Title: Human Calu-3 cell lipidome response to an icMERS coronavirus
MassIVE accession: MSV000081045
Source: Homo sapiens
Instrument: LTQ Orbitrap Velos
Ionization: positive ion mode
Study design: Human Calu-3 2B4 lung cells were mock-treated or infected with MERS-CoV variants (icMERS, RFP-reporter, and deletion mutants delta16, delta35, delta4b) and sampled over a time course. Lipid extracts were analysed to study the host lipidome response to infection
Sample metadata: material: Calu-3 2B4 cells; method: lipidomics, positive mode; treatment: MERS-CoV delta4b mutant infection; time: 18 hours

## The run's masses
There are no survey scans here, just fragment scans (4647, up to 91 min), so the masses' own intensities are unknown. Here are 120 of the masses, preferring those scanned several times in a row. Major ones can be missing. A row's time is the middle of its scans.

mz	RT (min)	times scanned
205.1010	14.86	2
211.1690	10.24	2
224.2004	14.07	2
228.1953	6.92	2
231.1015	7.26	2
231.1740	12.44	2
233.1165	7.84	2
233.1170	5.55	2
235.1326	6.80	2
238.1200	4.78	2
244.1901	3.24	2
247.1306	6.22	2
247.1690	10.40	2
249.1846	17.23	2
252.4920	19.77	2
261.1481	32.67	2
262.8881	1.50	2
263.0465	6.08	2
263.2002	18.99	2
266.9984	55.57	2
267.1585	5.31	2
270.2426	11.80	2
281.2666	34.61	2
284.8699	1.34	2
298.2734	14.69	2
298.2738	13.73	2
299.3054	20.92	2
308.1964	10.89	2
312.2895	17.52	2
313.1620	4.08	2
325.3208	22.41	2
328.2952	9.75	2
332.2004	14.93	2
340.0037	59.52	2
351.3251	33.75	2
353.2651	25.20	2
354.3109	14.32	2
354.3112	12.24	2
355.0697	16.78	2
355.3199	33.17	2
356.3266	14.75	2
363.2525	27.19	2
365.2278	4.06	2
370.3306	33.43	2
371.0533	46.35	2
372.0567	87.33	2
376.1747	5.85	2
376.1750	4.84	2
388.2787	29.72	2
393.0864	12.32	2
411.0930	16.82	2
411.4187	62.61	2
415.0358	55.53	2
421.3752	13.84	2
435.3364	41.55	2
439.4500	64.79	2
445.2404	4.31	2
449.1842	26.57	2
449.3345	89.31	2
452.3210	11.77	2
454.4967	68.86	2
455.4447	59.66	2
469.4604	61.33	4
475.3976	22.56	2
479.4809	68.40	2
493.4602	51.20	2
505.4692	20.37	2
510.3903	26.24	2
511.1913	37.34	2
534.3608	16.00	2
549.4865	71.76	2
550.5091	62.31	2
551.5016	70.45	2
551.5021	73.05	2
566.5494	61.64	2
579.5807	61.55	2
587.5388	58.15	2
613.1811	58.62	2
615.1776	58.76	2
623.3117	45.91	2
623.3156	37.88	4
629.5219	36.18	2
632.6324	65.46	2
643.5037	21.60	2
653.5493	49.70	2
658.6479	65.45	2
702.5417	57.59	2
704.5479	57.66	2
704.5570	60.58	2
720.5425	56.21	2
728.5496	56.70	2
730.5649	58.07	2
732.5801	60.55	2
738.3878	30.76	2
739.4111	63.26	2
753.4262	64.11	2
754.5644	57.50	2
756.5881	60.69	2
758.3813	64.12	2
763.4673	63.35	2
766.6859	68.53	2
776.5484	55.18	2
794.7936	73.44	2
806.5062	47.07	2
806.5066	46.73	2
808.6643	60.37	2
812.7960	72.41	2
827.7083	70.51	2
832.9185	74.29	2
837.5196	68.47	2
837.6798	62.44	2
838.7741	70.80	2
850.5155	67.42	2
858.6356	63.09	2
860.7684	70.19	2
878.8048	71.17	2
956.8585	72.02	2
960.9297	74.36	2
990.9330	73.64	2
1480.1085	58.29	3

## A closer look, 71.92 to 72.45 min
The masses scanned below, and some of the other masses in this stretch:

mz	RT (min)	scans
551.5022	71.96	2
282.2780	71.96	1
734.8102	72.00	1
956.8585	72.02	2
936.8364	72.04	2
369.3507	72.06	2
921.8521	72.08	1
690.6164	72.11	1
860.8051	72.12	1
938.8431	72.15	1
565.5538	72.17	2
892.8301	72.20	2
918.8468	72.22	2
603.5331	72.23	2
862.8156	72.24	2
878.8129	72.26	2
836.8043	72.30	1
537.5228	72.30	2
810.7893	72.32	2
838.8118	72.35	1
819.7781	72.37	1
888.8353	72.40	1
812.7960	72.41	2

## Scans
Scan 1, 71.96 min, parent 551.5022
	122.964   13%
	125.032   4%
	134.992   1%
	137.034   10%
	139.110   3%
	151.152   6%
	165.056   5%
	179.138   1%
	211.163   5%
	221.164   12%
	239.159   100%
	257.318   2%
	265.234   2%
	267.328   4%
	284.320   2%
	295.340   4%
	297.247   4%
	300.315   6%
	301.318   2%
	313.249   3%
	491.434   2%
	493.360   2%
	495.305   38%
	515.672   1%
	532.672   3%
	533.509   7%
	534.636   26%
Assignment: Composition C35H67O4+; not identified further. This scan alone may not settle the call.

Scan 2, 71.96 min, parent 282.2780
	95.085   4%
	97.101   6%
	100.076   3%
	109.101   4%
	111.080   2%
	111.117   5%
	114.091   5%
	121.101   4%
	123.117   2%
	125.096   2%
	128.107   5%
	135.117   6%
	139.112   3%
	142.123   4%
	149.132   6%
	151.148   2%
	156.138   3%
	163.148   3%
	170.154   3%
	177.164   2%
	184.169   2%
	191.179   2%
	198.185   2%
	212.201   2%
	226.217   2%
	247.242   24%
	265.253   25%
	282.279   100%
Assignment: A weak lead: FA 18:1 amide, C18H35NO, [M+H]+. (p = 0.57).
Peaks:
95.085 C7H11+
97.101 C7H13+
100.076 C5H10NO+
109.101 C8H13+
111.080 C7H11O+
111.117 C8H15+
114.091 C6H12NO+
121.101 C9H13+
123.117 C9H15+
125.096 C8H13O+
128.107 C7H14NO+
135.117 C10H15+
139.112 C9H15O+
142.123 C8H16NO+
149.132 C11H17+
151.148 C11H19+
156.138 C9H18NO+
170.154 C10H20NO+
184.169 C11H22NO+ (C7H14 lost)
198.185 C12H24NO+ (C6H12 lost)
212.201 C13H26NO+ (C5H10 lost)
226.217 C14H28NO+ (C4H8 lost)
247.242 C18H31+ (H2O + NH3 lost)
265.253 C18H33O+ (NH3 lost)
282.279 C18H36NO+ precursor

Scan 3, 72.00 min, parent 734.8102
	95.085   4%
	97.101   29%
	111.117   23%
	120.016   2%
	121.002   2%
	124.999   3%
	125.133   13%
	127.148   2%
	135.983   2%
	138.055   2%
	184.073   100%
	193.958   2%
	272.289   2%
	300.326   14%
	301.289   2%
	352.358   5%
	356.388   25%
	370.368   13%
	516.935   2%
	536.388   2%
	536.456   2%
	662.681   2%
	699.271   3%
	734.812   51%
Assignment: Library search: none. Formula: undetermined. Fragments with one fitting formula: 125.133 C9H17+, 111.117 C8H15+, 97.101 C7H13+.

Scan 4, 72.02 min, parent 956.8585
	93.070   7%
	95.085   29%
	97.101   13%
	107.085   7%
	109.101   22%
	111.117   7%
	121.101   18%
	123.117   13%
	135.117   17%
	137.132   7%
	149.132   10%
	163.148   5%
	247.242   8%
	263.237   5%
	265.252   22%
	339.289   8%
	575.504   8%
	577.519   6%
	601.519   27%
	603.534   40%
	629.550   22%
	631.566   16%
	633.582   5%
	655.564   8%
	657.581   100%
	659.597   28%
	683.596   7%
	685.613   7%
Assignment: Lipid: TG 58:4 (C61H110O6, [M+NH4]+). Only the total of carbons and double bonds is known.
Peaks:
93.070 C7H9+
95.085 C7H11+
97.101 C7H13+
107.085 C8H11+
109.101 C8H13+
111.117 C8H15+
121.101 C9H13+
123.117 C9H15+
135.117 C10H15+
137.132 C10H17+
149.132 C11H17+
163.148 C12H19+
247.242 C18H31+
263.237 C18H31O+
265.252 C18H33O+
339.289 C21H39O3+
575.504 C37H67O4+
577.519 C37H69O4+
601.519 C39H69O4+
603.534 C39H71O4+
629.550 C41H73O4+
631.566 C41H75O4+
633.582 C41H77O4+
655.564 C43H75O4+
657.581 C43H77O4+
659.597 C43H79O4+
683.596 C45H79O4+
685.613 C45H81O4+

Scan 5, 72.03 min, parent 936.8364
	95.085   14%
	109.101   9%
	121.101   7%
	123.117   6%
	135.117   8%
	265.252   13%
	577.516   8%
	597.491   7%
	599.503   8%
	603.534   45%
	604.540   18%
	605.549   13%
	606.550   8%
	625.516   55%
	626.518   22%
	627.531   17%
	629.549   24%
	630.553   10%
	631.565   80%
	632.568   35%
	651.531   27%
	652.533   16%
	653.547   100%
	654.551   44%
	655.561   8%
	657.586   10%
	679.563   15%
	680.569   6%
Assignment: Ion formula probably C61H110NO5+.

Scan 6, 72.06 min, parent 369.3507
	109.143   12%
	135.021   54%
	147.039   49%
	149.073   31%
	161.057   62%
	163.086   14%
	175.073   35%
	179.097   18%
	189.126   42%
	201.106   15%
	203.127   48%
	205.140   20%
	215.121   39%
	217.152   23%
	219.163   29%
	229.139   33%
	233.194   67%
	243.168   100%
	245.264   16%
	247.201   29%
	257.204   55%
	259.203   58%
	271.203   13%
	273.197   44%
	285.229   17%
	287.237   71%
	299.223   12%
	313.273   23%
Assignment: Composition C27H45+; not identified further. This scan alone may not settle the call. Much of the strong signal is not assigned to this ion.

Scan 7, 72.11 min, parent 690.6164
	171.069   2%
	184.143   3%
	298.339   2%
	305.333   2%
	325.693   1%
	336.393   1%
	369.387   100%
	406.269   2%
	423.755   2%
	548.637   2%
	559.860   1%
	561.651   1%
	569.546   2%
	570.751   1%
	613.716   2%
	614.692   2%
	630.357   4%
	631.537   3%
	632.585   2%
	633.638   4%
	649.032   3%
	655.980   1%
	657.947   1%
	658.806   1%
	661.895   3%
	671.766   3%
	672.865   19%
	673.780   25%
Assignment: Ion formula probably C47H80NO2+. This scan alone may not settle the call. Much of the strong signal is not assigned to this ion.

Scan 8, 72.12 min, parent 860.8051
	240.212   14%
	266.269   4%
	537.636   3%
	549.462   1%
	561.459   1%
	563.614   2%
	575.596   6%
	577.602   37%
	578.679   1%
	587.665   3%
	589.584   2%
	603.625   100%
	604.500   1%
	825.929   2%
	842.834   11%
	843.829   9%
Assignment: Ion formula probably C55H106NO5+. This ion alone may not settle the call.

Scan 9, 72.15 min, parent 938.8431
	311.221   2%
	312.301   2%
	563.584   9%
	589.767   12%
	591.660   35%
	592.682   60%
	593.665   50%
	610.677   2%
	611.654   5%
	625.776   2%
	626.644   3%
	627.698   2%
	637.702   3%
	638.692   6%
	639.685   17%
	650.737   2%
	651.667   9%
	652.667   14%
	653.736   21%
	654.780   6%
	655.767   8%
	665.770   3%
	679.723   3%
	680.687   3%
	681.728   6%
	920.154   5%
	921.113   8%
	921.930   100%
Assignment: Ion formula probably C61H110NO5+. The selected precursor is its M+2 isotope peak.

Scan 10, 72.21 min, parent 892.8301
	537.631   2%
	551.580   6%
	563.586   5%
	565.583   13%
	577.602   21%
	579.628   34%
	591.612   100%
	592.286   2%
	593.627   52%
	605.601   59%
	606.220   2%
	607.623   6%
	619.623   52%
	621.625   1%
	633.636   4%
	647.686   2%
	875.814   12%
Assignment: Composition C56H110NO6+; not identified further. This scan alone may not settle the call.

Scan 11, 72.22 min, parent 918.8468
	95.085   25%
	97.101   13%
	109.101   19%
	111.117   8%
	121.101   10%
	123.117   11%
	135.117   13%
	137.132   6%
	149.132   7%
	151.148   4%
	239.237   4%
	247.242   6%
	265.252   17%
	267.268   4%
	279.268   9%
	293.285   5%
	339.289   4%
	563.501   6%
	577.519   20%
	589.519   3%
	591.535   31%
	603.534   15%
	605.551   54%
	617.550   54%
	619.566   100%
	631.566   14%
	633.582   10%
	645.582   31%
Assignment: Level 3: TG 55:2 | C58H108O6 | [M+NH4]+.
Peaks:
95.085 C7H11+
97.101 C7H13+
109.101 C8H13+
111.117 C8H15+
121.101 C9H13+
123.117 C9H15+
135.117 C10H15+
137.132 C10H17+
149.132 C11H17+
239.237 C16H31O+
247.242 C18H31+
265.252 C18H33O+
279.268 C19H35O+
293.285 C20H37O+
563.501 C36H67O4+
577.519 C37H69O4+
591.535 C38H71O4+
603.534 C39H71O4+
605.551 C39H73O4+
617.550 C40H73O4+
619.566 C40H75O4+
631.566 C41H75O4+
633.582 C41H77O4+
645.582 C42H77O4+

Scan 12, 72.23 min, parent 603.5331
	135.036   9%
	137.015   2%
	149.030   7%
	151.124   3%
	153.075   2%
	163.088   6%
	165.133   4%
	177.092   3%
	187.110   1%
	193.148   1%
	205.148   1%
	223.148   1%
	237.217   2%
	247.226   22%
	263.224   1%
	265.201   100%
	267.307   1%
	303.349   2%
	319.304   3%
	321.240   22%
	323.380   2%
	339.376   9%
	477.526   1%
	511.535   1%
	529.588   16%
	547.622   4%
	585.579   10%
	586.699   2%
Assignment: Ion formula probably C39H71O4+. Much of the strong signal is not assigned to this ion.

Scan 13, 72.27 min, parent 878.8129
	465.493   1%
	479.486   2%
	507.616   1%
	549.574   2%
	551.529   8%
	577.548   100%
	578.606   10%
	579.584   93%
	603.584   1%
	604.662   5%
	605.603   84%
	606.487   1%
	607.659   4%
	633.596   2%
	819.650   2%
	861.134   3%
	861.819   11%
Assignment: Ion formula probably C55H108NO6+.

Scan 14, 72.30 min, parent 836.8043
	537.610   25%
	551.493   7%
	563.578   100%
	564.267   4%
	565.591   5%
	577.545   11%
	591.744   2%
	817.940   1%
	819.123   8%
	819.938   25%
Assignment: Ion formula probably C53H106NO5+.
Peaks:
563.578 C38H75O2+
565.591 C38H77O2+

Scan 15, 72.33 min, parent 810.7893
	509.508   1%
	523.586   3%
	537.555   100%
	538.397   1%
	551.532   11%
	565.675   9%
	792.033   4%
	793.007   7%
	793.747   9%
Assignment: Ion formula probably C51H104NO5+. Much of the strong signal is not assigned to this ion.

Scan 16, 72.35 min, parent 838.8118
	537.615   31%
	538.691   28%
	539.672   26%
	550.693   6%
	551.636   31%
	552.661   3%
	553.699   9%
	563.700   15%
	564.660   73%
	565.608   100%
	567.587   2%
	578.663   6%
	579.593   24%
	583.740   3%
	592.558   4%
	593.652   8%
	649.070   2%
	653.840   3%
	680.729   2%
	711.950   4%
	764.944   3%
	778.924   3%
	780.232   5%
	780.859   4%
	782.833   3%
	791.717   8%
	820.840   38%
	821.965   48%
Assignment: Ion formula probably C53H106NO5+. The selected precursor is its M+2 isotope peak.

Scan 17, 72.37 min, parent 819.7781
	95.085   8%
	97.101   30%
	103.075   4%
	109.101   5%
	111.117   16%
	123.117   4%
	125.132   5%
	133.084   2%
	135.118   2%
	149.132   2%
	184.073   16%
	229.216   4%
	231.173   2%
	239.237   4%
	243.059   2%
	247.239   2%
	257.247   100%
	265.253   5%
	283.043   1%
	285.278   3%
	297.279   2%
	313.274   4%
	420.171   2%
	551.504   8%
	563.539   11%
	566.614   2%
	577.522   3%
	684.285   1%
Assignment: Likely formula C53H102O5 ([M+H]+, ion C53H103O5+). (p = 0.95). Likely class: Glycerolipids.
Peaks:
95.085 C7H11+
97.101 C7H13+
103.075 C5H11O2+
109.101 C8H13+
111.117 C8H15+
123.117 C9H15+
125.132 C9H17+
229.216 C14H29O2+
257.247 C16H33O2+
265.253 C18H33O+
313.274 C19H37O3+
551.504 C35H67O4+
563.539 C37H71O3+

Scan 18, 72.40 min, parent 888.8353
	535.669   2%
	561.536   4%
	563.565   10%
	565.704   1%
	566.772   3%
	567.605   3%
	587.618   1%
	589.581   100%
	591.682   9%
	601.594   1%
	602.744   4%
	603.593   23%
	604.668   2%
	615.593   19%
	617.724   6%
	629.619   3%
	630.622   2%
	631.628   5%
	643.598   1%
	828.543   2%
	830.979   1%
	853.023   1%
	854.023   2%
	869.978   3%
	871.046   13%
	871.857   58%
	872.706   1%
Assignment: Ion formula probably C57H110NO5+. (p = 0.55).
Peaks:
591.682 C42H87+
615.593 C38H79O5+

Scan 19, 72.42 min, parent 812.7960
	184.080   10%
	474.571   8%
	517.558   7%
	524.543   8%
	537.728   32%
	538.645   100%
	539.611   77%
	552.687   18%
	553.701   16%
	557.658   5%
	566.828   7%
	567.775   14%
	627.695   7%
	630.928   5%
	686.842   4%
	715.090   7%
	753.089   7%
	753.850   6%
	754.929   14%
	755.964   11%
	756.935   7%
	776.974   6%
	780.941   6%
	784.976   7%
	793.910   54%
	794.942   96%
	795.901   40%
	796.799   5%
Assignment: Ion formula probably C51H104NO5+. The selected precursor is its M+2 isotope peak.

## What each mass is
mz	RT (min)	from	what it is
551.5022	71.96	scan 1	probably C35H67O4+
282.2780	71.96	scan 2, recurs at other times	tentatively FA 18:1 amide, C18H35NO [M+H]+, usually a lab contaminant (perhaps background, or a peak's tail)
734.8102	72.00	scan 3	unassigned
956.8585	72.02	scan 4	TG 58:4, C61H110O6 [M+NH4]+
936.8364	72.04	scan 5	tentatively C61H110NO5+
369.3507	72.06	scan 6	probably C27H45+ (the spectrum may be mixed)
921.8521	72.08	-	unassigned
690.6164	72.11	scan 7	tentatively C47H80NO2+ (the spectrum may be mixed)
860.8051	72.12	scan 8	tentatively C55H106NO5+
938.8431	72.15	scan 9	perhaps an isotope peak of C61H110NO5+
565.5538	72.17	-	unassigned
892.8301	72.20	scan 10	probably C56H110NO6+
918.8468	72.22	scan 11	TG 55:2, C58H108O6 [M+NH4]+
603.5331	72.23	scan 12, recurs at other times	tentatively C39H71O4+ (the spectrum may be mixed) (perhaps background, or a peak's tail)
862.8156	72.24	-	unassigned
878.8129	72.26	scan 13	tentatively C55H108NO6+
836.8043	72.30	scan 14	tentatively C53H106NO5+
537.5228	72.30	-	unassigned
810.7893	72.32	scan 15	tentatively C51H104NO5+ (the spectrum may be mixed)
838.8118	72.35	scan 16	perhaps an isotope peak of C53H106NO5+
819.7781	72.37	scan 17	probably C53H102O5 [M+H]+
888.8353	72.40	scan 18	tentatively C57H110NO5+
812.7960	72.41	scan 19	perhaps an isotope peak of C51H104NO5+